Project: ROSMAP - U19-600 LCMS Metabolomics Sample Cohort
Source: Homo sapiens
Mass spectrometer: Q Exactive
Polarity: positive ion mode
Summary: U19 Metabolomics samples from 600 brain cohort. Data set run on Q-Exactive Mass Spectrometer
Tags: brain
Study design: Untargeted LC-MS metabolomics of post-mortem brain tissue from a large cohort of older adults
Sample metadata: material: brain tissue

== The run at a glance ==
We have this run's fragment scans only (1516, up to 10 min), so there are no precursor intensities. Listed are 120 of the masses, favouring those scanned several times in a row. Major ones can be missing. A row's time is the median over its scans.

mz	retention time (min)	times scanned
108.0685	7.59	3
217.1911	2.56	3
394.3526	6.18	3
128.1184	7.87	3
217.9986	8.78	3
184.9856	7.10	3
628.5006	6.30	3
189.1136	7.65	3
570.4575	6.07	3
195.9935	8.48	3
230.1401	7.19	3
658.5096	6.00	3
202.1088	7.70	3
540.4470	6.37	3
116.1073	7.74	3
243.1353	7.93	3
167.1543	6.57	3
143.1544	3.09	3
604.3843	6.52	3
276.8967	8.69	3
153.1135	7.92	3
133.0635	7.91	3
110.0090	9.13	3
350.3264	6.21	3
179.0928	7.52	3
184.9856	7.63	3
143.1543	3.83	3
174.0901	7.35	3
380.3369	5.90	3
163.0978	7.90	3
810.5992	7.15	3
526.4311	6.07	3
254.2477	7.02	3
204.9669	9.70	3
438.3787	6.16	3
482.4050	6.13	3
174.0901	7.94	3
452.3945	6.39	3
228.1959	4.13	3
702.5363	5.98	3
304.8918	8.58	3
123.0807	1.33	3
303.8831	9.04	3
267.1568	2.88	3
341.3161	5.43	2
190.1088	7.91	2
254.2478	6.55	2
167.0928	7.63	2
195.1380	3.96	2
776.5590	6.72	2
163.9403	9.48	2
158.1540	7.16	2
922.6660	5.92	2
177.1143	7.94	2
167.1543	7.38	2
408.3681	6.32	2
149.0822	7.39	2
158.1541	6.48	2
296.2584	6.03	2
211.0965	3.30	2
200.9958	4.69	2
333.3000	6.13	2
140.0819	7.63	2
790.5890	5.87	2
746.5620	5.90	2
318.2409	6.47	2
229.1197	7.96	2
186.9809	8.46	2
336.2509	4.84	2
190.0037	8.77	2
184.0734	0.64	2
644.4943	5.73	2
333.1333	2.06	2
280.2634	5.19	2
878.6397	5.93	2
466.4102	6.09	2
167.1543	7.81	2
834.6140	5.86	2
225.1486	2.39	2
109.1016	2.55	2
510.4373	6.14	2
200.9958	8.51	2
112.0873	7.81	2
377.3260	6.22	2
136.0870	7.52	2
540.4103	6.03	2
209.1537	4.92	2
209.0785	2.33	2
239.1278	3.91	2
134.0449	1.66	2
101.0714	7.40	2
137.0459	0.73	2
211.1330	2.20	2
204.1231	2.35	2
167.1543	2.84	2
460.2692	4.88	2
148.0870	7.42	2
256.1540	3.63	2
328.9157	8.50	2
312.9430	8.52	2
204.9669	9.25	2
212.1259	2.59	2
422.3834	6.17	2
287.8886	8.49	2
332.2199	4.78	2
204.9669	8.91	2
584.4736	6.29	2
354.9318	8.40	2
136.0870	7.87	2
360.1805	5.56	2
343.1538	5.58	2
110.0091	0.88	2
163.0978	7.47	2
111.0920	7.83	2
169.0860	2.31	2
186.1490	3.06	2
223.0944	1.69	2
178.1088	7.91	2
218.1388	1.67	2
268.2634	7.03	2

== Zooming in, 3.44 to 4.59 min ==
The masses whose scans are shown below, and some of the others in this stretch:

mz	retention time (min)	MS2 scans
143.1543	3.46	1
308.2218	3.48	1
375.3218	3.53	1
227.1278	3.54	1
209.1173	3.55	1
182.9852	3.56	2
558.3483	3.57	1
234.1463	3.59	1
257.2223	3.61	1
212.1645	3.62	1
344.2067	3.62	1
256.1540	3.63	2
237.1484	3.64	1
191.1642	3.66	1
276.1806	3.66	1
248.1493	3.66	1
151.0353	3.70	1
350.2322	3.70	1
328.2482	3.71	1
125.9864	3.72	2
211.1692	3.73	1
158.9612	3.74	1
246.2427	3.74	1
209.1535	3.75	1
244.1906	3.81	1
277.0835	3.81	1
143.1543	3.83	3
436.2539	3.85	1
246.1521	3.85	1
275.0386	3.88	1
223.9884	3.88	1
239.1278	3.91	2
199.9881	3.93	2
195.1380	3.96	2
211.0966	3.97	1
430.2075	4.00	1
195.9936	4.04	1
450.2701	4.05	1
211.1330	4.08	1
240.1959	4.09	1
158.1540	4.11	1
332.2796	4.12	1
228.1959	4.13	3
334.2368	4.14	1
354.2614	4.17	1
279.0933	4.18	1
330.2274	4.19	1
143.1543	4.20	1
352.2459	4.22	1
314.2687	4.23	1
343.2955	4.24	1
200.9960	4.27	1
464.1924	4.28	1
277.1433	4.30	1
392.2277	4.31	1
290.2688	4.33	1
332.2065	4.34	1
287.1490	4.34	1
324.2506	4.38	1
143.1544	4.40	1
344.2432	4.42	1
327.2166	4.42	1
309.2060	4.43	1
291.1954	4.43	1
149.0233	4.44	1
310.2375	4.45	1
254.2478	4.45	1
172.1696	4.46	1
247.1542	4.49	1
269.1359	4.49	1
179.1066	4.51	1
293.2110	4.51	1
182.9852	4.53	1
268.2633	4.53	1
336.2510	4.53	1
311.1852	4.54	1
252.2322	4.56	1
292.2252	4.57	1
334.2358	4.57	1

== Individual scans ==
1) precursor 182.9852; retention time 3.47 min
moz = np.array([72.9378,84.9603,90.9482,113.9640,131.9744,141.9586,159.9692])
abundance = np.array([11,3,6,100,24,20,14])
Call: Reads as inorganic or metal-containing ion.

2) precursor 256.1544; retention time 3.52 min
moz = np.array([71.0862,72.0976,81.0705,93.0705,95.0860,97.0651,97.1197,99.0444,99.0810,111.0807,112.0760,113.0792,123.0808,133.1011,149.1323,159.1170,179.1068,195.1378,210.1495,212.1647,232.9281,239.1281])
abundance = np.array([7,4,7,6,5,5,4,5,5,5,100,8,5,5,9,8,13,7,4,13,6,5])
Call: Best ion formula, uncertain: C13H22NO4+.
Fragment ions: 71.0862 C5H11+; 81.0705 C6H9+; 93.0705 C7H9+; 95.0860 C7H11+; 97.0651 C6H9O+; 99.0444 C5H7O2+; 99.0810 C6H11O+; 111.0807 C7H11O+; 112.0760 C6H10NO+; 123.0808 C8H11O+; 133.1011 C10H13+; 149.1323 C11H17+; 159.1170 C12H15+; 179.1068 C11H15O2+ loss of C2H7NO2; 195.1378 C12H19O2+ loss of CH3NO2; 210.1495 C12H20NO2+ loss of CH2O2; 212.1647 C12H22NO2+ loss of CO2; 239.1281 C13H19O4+ loss of NH3

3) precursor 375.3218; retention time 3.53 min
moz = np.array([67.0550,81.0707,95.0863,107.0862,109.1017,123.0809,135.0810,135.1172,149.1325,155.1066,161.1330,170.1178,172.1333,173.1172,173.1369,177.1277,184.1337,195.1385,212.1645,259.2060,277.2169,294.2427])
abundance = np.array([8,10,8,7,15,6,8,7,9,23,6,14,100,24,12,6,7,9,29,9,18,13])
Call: Small ions: 173.1172 C9H17O3+, 172.1333 C9H18NO2+, 170.1178 C9H16NO2+, 161.1330 C12H17+, 149.1325 C11H17+, 135.1172 C10H15+, 135.0810 C9H11O+, 123.0809 C8H11O+, 109.1017 C8H13+, 107.0862 C8H11+. Candidate ion formulas, none certain: C20H43N2O4+ 0.37.

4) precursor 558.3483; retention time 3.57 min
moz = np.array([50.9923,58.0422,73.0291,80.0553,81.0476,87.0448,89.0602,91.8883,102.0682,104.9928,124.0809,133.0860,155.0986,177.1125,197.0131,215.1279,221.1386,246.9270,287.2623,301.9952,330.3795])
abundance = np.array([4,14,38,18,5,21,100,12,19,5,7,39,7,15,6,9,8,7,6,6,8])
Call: Best ion formula, uncertain: C25H52NO12+. This spectrum alone may not be enough to confirm it.
Fragment ions: 73.0291 C3H5O2+; 87.0448 C4H7O2+; 89.0602 C4H9O2+; 133.0860 C6H13O3+; 177.1125 C8H17O4+; 215.1279 C11H19O4+; 221.1386 C10H21O5+

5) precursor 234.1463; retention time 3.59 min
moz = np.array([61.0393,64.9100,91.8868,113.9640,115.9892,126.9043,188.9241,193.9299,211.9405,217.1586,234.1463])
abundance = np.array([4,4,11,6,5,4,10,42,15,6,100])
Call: The ion is C12H21NNaO2+. This ion alone may not settle the call.

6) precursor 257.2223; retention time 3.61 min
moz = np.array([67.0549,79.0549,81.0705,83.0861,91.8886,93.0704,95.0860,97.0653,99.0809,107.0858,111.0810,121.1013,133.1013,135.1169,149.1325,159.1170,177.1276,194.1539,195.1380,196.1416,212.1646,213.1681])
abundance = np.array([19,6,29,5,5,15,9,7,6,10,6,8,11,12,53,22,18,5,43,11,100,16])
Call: Best ion formula, uncertain: C14H29N2O2+. This ion alone may not settle the call.
Fragment ions: 67.0549 C5H7+; 79.0549 C6H7+; 81.0705 C6H9+; 83.0861 C6H11+; 93.0704 C7H9+; 95.0860 C7H11+; 97.0653 C6H9O+; 99.0809 C6H11O+; 107.0858 C8H11+; 111.0810 C7H11O+; 121.1013 C9H13+; 133.1013 C10H13+; 135.1169 C10H15+; 149.1325 C11H17+; 194.1539 C12H20NO+; 212.1646 C12H22NO2+ loss of C2H7N

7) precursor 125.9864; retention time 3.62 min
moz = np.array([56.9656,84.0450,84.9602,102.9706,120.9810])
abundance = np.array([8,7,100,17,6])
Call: Probably not a sample metabolite as such: calcium adduct ion, CaC3H4NO2+.

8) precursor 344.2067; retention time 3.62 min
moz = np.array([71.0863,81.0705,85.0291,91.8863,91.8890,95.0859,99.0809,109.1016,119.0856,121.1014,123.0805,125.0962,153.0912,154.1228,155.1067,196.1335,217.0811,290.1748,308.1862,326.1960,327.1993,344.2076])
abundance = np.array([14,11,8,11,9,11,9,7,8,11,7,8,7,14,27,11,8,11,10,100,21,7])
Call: Best ion formula, uncertain: C17H30NO6+.
Fragment ions: 71.0863 C5H11+; 81.0705 C6H9+; 85.0291 C4H5O2+; 95.0859 C7H11+; 99.0809 C6H11O+; 109.1016 C8H13+; 119.0856 C9H11+; 121.1014 C9H13+; 123.0805 C8H11O+; 125.0962 C8H13O+; 153.0912 C9H13O2+; 154.1228 C9H16NO+; 155.1067 C9H15O2+; 196.1335 C11H18NO2+; 308.1862 C17H26NO4+ loss of 2 H2O; 326.1960 C17H28NO5+ loss of H2O; 344.2076 precursor

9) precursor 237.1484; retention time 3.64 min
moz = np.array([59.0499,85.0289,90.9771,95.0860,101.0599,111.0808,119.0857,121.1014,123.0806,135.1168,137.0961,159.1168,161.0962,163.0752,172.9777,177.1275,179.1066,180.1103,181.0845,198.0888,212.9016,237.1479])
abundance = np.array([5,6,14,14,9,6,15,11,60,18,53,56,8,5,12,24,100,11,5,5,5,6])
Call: Ion C14H21O3+, likely [M+H]+ of C14H20O3; structure open.
Ranked candidates for C14H20O3 [M+H]+: CC(=O)C=C(C)C12OOC(C=C1C)CC2(C)C (47%); CC(=O)C=C(C)C12OC1(C)C1OC1CC2(C)C (12%); 4-[5-(4-oxopentan-2-yl)furan-2-yl]pentan-2-one, CC(=O)CC(C)c1ccc(C(C)CC(C)=O)o1 (10%); none of these (31%)
Fragment ions: 59.0499 C3H7O+; 85.0289 C4H5O2+; 95.0860 C7H11+; 101.0599 C5H9O2+; 111.0808 C7H11O+; 119.0857 C9H11+; 121.1014 C9H13+; 123.0806 C8H11O+; 135.1168 C10H15+; 137.0961 C9H13O+; 159.1168 C12H15+ loss of C2H6O3; 161.0962 C11H13O+ loss of C3H8O2; 163.0752 C10H11O2+ loss of C4H10O; 177.1275 C12H17O+ loss of C2H4O2; 179.1066 C11H15O2+ loss of C3H6O; 237.1479 precursor

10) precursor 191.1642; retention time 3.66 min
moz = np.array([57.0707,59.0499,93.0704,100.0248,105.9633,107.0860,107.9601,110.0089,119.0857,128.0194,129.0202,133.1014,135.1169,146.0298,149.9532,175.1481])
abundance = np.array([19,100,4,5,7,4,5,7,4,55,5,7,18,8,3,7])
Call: Ion C10H23O3+, likely [M+H]+ of C10H22O3; structure open. Likely class: Organooxygen compounds.
Ranked candidates for C10H22O3 [M+H]+: 1-(1-butoxypropan-2-yloxy)propan-2-ol, CCCCOCC(C)OCC(C)O (17%); none of these (83%)
Fragment ions: 57.0707 C4H9+; 59.0499 C3H7O+; 107.0860 C8H11+

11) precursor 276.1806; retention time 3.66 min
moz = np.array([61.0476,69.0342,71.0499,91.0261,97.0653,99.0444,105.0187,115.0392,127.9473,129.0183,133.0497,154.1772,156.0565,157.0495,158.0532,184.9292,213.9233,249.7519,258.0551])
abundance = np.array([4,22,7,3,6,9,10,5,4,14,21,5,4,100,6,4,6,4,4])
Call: Best ion formula, uncertain: C13H26NO5+. This scan alone may not settle the call. Some main peaks are unassigned, so the spectrum may be mixed.

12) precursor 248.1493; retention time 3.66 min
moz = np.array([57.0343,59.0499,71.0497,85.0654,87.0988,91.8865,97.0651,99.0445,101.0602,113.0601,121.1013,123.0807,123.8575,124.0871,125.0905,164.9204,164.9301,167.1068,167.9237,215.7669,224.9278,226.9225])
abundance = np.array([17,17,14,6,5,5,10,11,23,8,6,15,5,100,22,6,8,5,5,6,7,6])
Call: Small ions: 124.0871 C6H10N3+, 113.0601 C6H9O2+, 101.0602 C5H9O2+, 99.0445 C5H7O2+, 97.0651 C6H9O+, 85.0654 C5H9O+, 71.0497 C4H7O+.

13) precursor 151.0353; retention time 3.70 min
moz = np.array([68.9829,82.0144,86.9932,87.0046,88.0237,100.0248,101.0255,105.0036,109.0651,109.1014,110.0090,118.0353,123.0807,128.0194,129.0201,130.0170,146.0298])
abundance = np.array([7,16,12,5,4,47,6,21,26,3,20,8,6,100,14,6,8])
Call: Probably not a sample metabolite as such: magnesium adduct ion, MgC5H7N2O2+.

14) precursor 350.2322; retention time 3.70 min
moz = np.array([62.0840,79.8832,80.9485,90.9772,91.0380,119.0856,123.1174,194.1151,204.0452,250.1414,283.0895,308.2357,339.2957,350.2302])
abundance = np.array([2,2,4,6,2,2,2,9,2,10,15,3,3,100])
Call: Small ions: 123.1174 C9H15+, 119.0856 C9H11+.

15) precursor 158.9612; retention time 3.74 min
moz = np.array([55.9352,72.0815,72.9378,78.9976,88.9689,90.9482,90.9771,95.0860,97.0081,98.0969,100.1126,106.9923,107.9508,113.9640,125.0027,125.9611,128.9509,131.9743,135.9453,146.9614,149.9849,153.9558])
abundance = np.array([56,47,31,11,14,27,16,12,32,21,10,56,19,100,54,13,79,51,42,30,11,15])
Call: Reads as inorganic or metal-containing ion.

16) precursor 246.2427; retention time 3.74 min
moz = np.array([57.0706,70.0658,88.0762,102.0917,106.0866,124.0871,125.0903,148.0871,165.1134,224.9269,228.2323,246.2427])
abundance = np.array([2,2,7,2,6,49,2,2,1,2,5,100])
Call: The ion is C14H32NO2+.

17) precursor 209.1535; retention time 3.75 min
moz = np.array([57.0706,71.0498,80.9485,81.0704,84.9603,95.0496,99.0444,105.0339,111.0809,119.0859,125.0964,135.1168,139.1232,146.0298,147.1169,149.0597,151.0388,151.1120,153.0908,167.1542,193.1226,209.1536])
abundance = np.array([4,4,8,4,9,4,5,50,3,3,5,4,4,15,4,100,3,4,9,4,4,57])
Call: Best ion formula, uncertain: C13H21O2+. Some main peaks are unassigned, so the spectrum may be mixed.

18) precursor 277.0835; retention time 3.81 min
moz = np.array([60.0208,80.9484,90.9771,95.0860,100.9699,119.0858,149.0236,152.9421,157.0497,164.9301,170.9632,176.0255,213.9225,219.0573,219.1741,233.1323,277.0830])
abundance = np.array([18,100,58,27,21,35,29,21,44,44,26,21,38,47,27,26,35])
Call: Small ions: 157.0497 C7H9O4+, 119.0858 C9H11+, 95.0860 C7H11+.

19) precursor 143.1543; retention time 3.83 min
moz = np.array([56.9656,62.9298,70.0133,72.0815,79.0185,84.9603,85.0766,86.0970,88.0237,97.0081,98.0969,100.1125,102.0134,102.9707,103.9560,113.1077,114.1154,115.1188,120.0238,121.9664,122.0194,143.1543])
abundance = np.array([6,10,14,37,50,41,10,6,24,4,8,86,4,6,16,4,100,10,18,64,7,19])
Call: Ion C8H19N2+, likely [M+H]+ of C8H18N2; structure open.

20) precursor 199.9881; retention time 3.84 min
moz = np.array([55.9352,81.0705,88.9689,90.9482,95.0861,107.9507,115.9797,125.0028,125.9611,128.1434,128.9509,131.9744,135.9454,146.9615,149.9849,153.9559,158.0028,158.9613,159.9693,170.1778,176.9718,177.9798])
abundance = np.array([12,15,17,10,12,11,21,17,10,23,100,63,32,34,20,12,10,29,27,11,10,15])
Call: Reads as inorganic or metal-containing ion.

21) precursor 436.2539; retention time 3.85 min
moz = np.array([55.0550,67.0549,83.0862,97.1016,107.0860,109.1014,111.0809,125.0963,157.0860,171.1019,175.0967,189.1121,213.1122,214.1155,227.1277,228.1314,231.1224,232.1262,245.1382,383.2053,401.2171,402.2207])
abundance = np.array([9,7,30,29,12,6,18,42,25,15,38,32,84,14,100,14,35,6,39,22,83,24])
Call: Best ion formula, uncertain: C20H38NO9+.
Fragment ions: 55.0550 C4H7+; 67.0549 C5H7+; 83.0862 C6H11+; 97.1016 C7H13+; 107.0860 C8H11+; 109.1014 C8H13+; 111.0809 C7H11O+; 125.0963 C8H13O+; 157.0860 C8H13O3+; 171.1019 C9H15O3+; 175.0967 C8H15O4+; 189.1121 C9H17O4+; 213.1122 C11H17O4+; 227.1277 C12H19O4+; 231.1224 C11H19O5+; 245.1382 C12H21O5+; 401.2171 C20H33O8+ loss of H2O + NH3

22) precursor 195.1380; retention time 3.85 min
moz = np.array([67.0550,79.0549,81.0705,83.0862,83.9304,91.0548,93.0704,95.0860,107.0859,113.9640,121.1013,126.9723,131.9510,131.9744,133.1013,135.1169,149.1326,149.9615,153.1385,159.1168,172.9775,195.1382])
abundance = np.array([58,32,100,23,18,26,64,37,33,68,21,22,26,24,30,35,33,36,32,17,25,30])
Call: The ion is C12H19O2+.
Fragment ions: 67.0550 C5H7+; 79.0549 C6H7+; 81.0705 C6H9+; 83.0862 C6H11+; 91.0548 C7H7+; 93.0704 C7H9+; 95.0860 C7H11+; 107.0859 C8H11+ loss of C4H8O2; 121.1013 C9H13+ loss of C3H6O2; 133.1013 C10H13+ loss of C2H6O2; 135.1169 C10H15+ loss of C2H4O2; 149.1326 C11H17+ loss of CH2O2; 159.1168 C12H15+ loss of 2 H2O; 195.1382 precursor

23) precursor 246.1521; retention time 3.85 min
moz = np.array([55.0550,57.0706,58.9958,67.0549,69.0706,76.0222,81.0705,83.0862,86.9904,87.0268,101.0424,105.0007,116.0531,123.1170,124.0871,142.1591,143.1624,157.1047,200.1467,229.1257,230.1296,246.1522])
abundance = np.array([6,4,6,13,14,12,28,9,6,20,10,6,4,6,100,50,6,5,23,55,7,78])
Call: The ion is C12H24NO2S+. Likely class: Carboxylic acids and derivatives.
Fragment ions: 55.0550 C4H7+; 57.0706 C4H9+; 58.9958 C2H3S+; 67.0549 C5H7+; 69.0706 C5H9+; 76.0222 C2H6NS+; 81.0705 C6H9+; 83.0862 C6H11+; 86.9904 C3H3OS+; 87.0268 C4H7S+; 101.0424 C5H9S+; 105.0007 C3H5O2S+; 116.0531 C5H10NS+; 123.1170 C9H15+; 142.1591 C9H20N+; 157.1047 C9H17S+ loss of C3H7NO2; 200.1467 C11H22NS+ loss of CH2O2; 229.1257 C12H21O2S+ loss of NH3; 246.1522 precursor

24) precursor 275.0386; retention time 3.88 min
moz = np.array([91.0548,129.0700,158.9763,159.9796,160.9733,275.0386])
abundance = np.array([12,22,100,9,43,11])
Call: Best ion formula, uncertain: C16H13Cl2+.
Fragment ions: 91.0548 C7H7+; 129.0700 C10H9+; 158.9763 C7H5Cl2+; 275.0386 precursor

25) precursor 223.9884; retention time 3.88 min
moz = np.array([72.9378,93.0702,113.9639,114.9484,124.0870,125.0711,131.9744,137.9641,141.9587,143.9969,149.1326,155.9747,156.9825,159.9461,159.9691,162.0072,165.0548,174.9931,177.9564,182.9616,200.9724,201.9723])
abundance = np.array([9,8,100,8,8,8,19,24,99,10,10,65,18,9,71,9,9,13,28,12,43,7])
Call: Reads as inorganic or metal-containing ion.

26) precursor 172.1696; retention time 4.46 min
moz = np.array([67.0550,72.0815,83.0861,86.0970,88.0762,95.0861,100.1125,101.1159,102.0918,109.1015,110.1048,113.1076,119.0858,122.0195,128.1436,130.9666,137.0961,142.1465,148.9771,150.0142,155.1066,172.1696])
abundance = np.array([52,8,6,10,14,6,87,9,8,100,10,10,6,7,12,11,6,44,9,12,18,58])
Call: Ion C10H22NO+, likely [M+H]+ of C10H21NO; structure open.
Fragment ions: 67.0550 C5H7+; 72.0815 C4H10N+; 83.0861 C6H11+ loss of C4H11NO; 86.0970 C5H12N+ loss of C5H10O; 88.0762 C4H10NO+ loss of C6H12; 95.0861 C7H11+; 100.1125 C6H14N+ loss of C4H8O; 102.0918 C5H12NO+ loss of C5H10; 109.1015 C8H13+; 128.1436 C8H18N+ loss of C2H4O; 172.1696 precursor

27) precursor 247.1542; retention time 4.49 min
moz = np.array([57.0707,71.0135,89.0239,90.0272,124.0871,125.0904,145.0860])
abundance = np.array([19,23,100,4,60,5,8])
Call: Tentatively dibutyl (s)-malate, CCCCOC(=O)CC(O)C(=O)OCCCC (C12H22O5, [M+H]+). Likely class: Hydroxy acids and derivatives.
Ranked candidates for C12H22O5 [M+H]+: dibutyl (s)-malate, CCCCOC(=O)CC(O)C(=O)OCCCC (67%); none of these (33%)
Fragment ions: 57.0707 C4H9+; 71.0135 C3H3O2+; 89.0239 C3H5O3+; 145.0860 C7H13O3+

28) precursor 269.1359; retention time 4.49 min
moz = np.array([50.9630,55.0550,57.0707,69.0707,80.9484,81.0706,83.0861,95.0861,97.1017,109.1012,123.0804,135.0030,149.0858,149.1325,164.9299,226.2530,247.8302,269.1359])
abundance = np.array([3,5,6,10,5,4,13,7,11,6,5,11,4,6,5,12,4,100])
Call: Comes out with scan 27, and the two masses fit one molecule, C12H22O5, as [M+H]+ there and [M+Na]+ here. So this ion is probably C12H22NaO5+.
Fragment ions: 55.0550 C4H7+; 57.0707 C4H9+; 69.0707 C5H9+; 81.0706 C6H9+; 83.0861 C6H11+; 95.0861 C7H11+; 97.1017 C7H13+; 109.1012 C8H13+; 123.0804 C8H11O+; 149.1325 C11H17+; 269.1359 precursor

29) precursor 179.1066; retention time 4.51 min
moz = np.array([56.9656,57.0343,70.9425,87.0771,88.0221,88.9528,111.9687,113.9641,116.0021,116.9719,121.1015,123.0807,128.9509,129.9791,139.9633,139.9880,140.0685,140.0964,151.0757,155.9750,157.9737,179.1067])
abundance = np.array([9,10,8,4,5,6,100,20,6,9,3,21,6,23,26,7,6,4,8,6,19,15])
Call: The ion is C11H15O2+. This scan alone may not settle the call. Some main peaks are unassigned, so the spectrum may be mixed.

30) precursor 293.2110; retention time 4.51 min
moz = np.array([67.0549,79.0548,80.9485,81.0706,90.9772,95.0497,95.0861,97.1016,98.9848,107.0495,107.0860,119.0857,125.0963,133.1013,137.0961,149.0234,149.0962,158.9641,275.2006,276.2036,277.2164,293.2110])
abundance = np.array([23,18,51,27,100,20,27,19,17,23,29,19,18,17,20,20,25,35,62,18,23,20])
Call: Ion C18H29O3+, likely [M+H]+ of C18H28O3; structure open.
Fragment ions: 67.0549 C5H7+; 79.0548 C6H7+; 81.0706 C6H9+; 95.0497 C6H7O+; 95.0861 C7H11+; 97.1016 C7H13+; 107.0495 C7H7O+; 107.0860 C8H11+; 119.0857 C9H11+; 125.0963 C8H13O+; 133.1013 C10H13+; 137.0961 C9H13O+; 149.0962 C10H13O+; 275.2006 C18H27O2+ loss of H2O; 293.2110 precursor

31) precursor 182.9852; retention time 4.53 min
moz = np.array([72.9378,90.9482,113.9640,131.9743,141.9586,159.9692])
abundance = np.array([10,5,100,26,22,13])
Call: Reads as inorganic or metal-containing ion.

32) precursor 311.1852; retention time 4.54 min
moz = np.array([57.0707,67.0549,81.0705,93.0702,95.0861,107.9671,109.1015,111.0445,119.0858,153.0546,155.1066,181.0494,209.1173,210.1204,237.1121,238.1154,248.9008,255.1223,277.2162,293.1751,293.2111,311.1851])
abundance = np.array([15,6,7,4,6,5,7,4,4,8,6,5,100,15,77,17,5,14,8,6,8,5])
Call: Ion C17H27O5+, likely [M+H]+ of C17H26O5; structure open.
Fragment ions: 57.0707 C4H9+; 67.0549 C5H7+; 81.0705 C6H9+; 93.0702 C7H9+; 95.0861 C7H11+; 109.1015 C8H13+; 111.0445 C6H7O2+; 119.0858 C9H11+; 153.0546 C8H9O3+; 155.1066 C9H15O2+; 181.0494 C9H9O4+; 209.1173 C12H17O3+; 237.1121 C13H17O4+ loss of C4H10O; 293.1751 C17H25O4+ loss of H2O; 311.1851 precursor

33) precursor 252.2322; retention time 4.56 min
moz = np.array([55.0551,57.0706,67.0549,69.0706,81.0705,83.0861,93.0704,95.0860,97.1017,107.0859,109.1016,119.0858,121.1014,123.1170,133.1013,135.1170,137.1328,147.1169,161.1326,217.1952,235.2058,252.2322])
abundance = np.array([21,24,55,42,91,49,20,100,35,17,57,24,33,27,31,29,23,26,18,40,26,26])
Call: A weak lead: FA 16:2 amide, C16H29NO, [M+H]+.
Fragment ions: 55.0551 C4H7+; 57.0706 C4H9+; 67.0549 C5H7+; 69.0706 C5H9+; 81.0705 C6H9+; 83.0861 C6H11+; 93.0704 C7H9+; 95.0860 C7H11+; 97.1017 C7H13+; 107.0859 C8H11+; 109.1016 C8H13+; 119.0858 C9H11+; 121.1014 C9H13+; 123.1170 C9H15+; 133.1013 C10H13+; 135.1170 C10H15+; 137.1328 C10H17+; 217.1952 C16H25+ loss of H2O + NH3; 235.2058 C16H27O+ loss of NH3; 252.2322 precursor

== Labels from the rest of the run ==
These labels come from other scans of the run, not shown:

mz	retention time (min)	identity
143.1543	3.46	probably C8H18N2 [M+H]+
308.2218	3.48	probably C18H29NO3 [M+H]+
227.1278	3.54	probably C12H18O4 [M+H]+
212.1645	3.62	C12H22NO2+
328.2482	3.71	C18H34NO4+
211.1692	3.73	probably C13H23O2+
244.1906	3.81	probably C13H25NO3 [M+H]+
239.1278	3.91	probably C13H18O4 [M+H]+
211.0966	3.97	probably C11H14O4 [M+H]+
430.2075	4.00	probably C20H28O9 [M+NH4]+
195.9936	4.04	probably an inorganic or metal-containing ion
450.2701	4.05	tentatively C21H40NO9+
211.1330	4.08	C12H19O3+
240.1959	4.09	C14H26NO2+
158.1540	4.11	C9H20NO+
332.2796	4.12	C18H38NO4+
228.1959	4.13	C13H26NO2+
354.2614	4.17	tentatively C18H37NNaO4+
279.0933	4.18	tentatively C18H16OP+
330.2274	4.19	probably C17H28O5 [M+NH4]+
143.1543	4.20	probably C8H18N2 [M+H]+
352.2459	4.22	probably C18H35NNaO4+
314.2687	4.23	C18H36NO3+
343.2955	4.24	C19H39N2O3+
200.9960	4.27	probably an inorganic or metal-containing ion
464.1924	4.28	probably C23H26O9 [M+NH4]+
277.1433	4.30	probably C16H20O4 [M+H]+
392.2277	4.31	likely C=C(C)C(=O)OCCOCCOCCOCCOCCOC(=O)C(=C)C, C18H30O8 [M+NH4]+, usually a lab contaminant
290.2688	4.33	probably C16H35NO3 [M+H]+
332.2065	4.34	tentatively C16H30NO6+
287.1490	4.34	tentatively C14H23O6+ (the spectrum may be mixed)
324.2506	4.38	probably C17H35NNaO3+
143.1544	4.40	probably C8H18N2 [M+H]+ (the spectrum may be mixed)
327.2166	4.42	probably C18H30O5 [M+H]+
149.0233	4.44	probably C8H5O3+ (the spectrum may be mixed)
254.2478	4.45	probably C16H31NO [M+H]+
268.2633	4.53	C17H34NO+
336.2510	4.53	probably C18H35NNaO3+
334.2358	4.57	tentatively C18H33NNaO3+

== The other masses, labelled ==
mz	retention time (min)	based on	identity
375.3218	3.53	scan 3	no label
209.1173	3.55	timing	probably [M+H-H2O]+ of the molecule that gives 227.1278 (C12H18O4)
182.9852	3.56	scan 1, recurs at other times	probably an inorganic or metal-containing ion (perhaps background, or a peak's tail)
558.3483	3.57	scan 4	tentatively C25H52NO12+
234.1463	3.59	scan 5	probably C12H21NNaO2+
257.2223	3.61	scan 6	tentatively C14H29N2O2+
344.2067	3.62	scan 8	tentatively C17H30NO6+
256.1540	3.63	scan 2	tentatively C13H22NO4+
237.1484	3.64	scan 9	probably C14H20O3 [M+H]+
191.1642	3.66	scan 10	probably C10H22O3 [M+H]+
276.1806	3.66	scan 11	tentatively C13H26NO5+ (the spectrum may be mixed)
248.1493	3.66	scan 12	no label
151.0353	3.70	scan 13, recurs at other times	probably a magnesium adduct ion (perhaps background, or a peak's tail)
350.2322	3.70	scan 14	no label
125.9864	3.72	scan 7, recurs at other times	probably a calcium adduct ion (perhaps background, or a peak's tail)
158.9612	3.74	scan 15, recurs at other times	probably an inorganic or metal-containing ion (perhaps background, or a peak's tail)
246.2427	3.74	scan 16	probably C14H32NO2+
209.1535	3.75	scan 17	tentatively C13H21O2+ (the spectrum may be mixed)
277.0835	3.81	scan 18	no label
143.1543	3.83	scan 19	probably C8H18N2 [M+H]+
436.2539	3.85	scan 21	tentatively C20H38NO9+
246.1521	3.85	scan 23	C12H24NO2S+
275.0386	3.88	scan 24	tentatively C16H13Cl2+
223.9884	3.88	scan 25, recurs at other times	probably an inorganic or metal-containing ion (perhaps background, or a peak's tail)
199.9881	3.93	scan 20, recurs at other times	probably an inorganic or metal-containing ion (perhaps background, or a peak's tail)
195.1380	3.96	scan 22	C12H19O2+
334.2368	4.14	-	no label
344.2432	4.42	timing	probably [M+NH4]+ of the molecule that gives 327.2166 (C18H30O5)
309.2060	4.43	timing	probably [M+H-H2O]+ of the molecule that gives 327.2166 (C18H30O5)
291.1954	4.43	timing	probably [M+H-2H2O]+ of the molecule that gives 327.2166 (C18H30O5)
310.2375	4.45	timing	probably [M+NH4]+ of the molecule that gives 293.2110 (C18H28O3)
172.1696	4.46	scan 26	probably C10H21NO [M+H]+
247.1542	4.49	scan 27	tentatively dibutyl (s)-malate, C12H22O5 [M+H]+, usually a lab contaminant
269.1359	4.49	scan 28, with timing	probably [M+Na]+ of the molecule that gives 247.1542 (tentatively dibutyl (s)-malate), usually a lab contaminant
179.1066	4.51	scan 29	probably C11H15O2+ (the spectrum may be mixed)
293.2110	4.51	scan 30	probably C18H28O3 [M+H]+
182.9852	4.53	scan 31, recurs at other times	probably an inorganic or metal-containing ion (perhaps background, or a peak's tail)
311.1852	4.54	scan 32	probably C17H26O5 [M+H]+
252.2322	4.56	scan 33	tentatively FA 16:2 amide, C16H29NO [M+H]+
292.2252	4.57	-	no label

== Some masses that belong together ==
- At 3.54 min, 2 masses probably come from one molecule, C12H18O4: 227.1278 [M+H]+ and 209.1173 [M+H-H2O]+.
- At 4.42 min, 4 masses probably come from one molecule, C18H30O5: 327.2166 [M+H]+, 344.2432 [M+NH4]+, 309.2060 [M+H-H2O]+ and 291.1954 [M+H-2H2O]+.
- At 4.49 min, 2 masses probably come from one molecule, tentatively dibutyl (s)-malate (C12H22O5), usually a lab contaminant: 247.1542 [M+H]+ and 269.1359 [M+Na]+.
- At 4.51 min, 2 masses probably come from one molecule, C18H28O3: 293.2110 [M+H]+ and 310.2375 [M+NH4]+.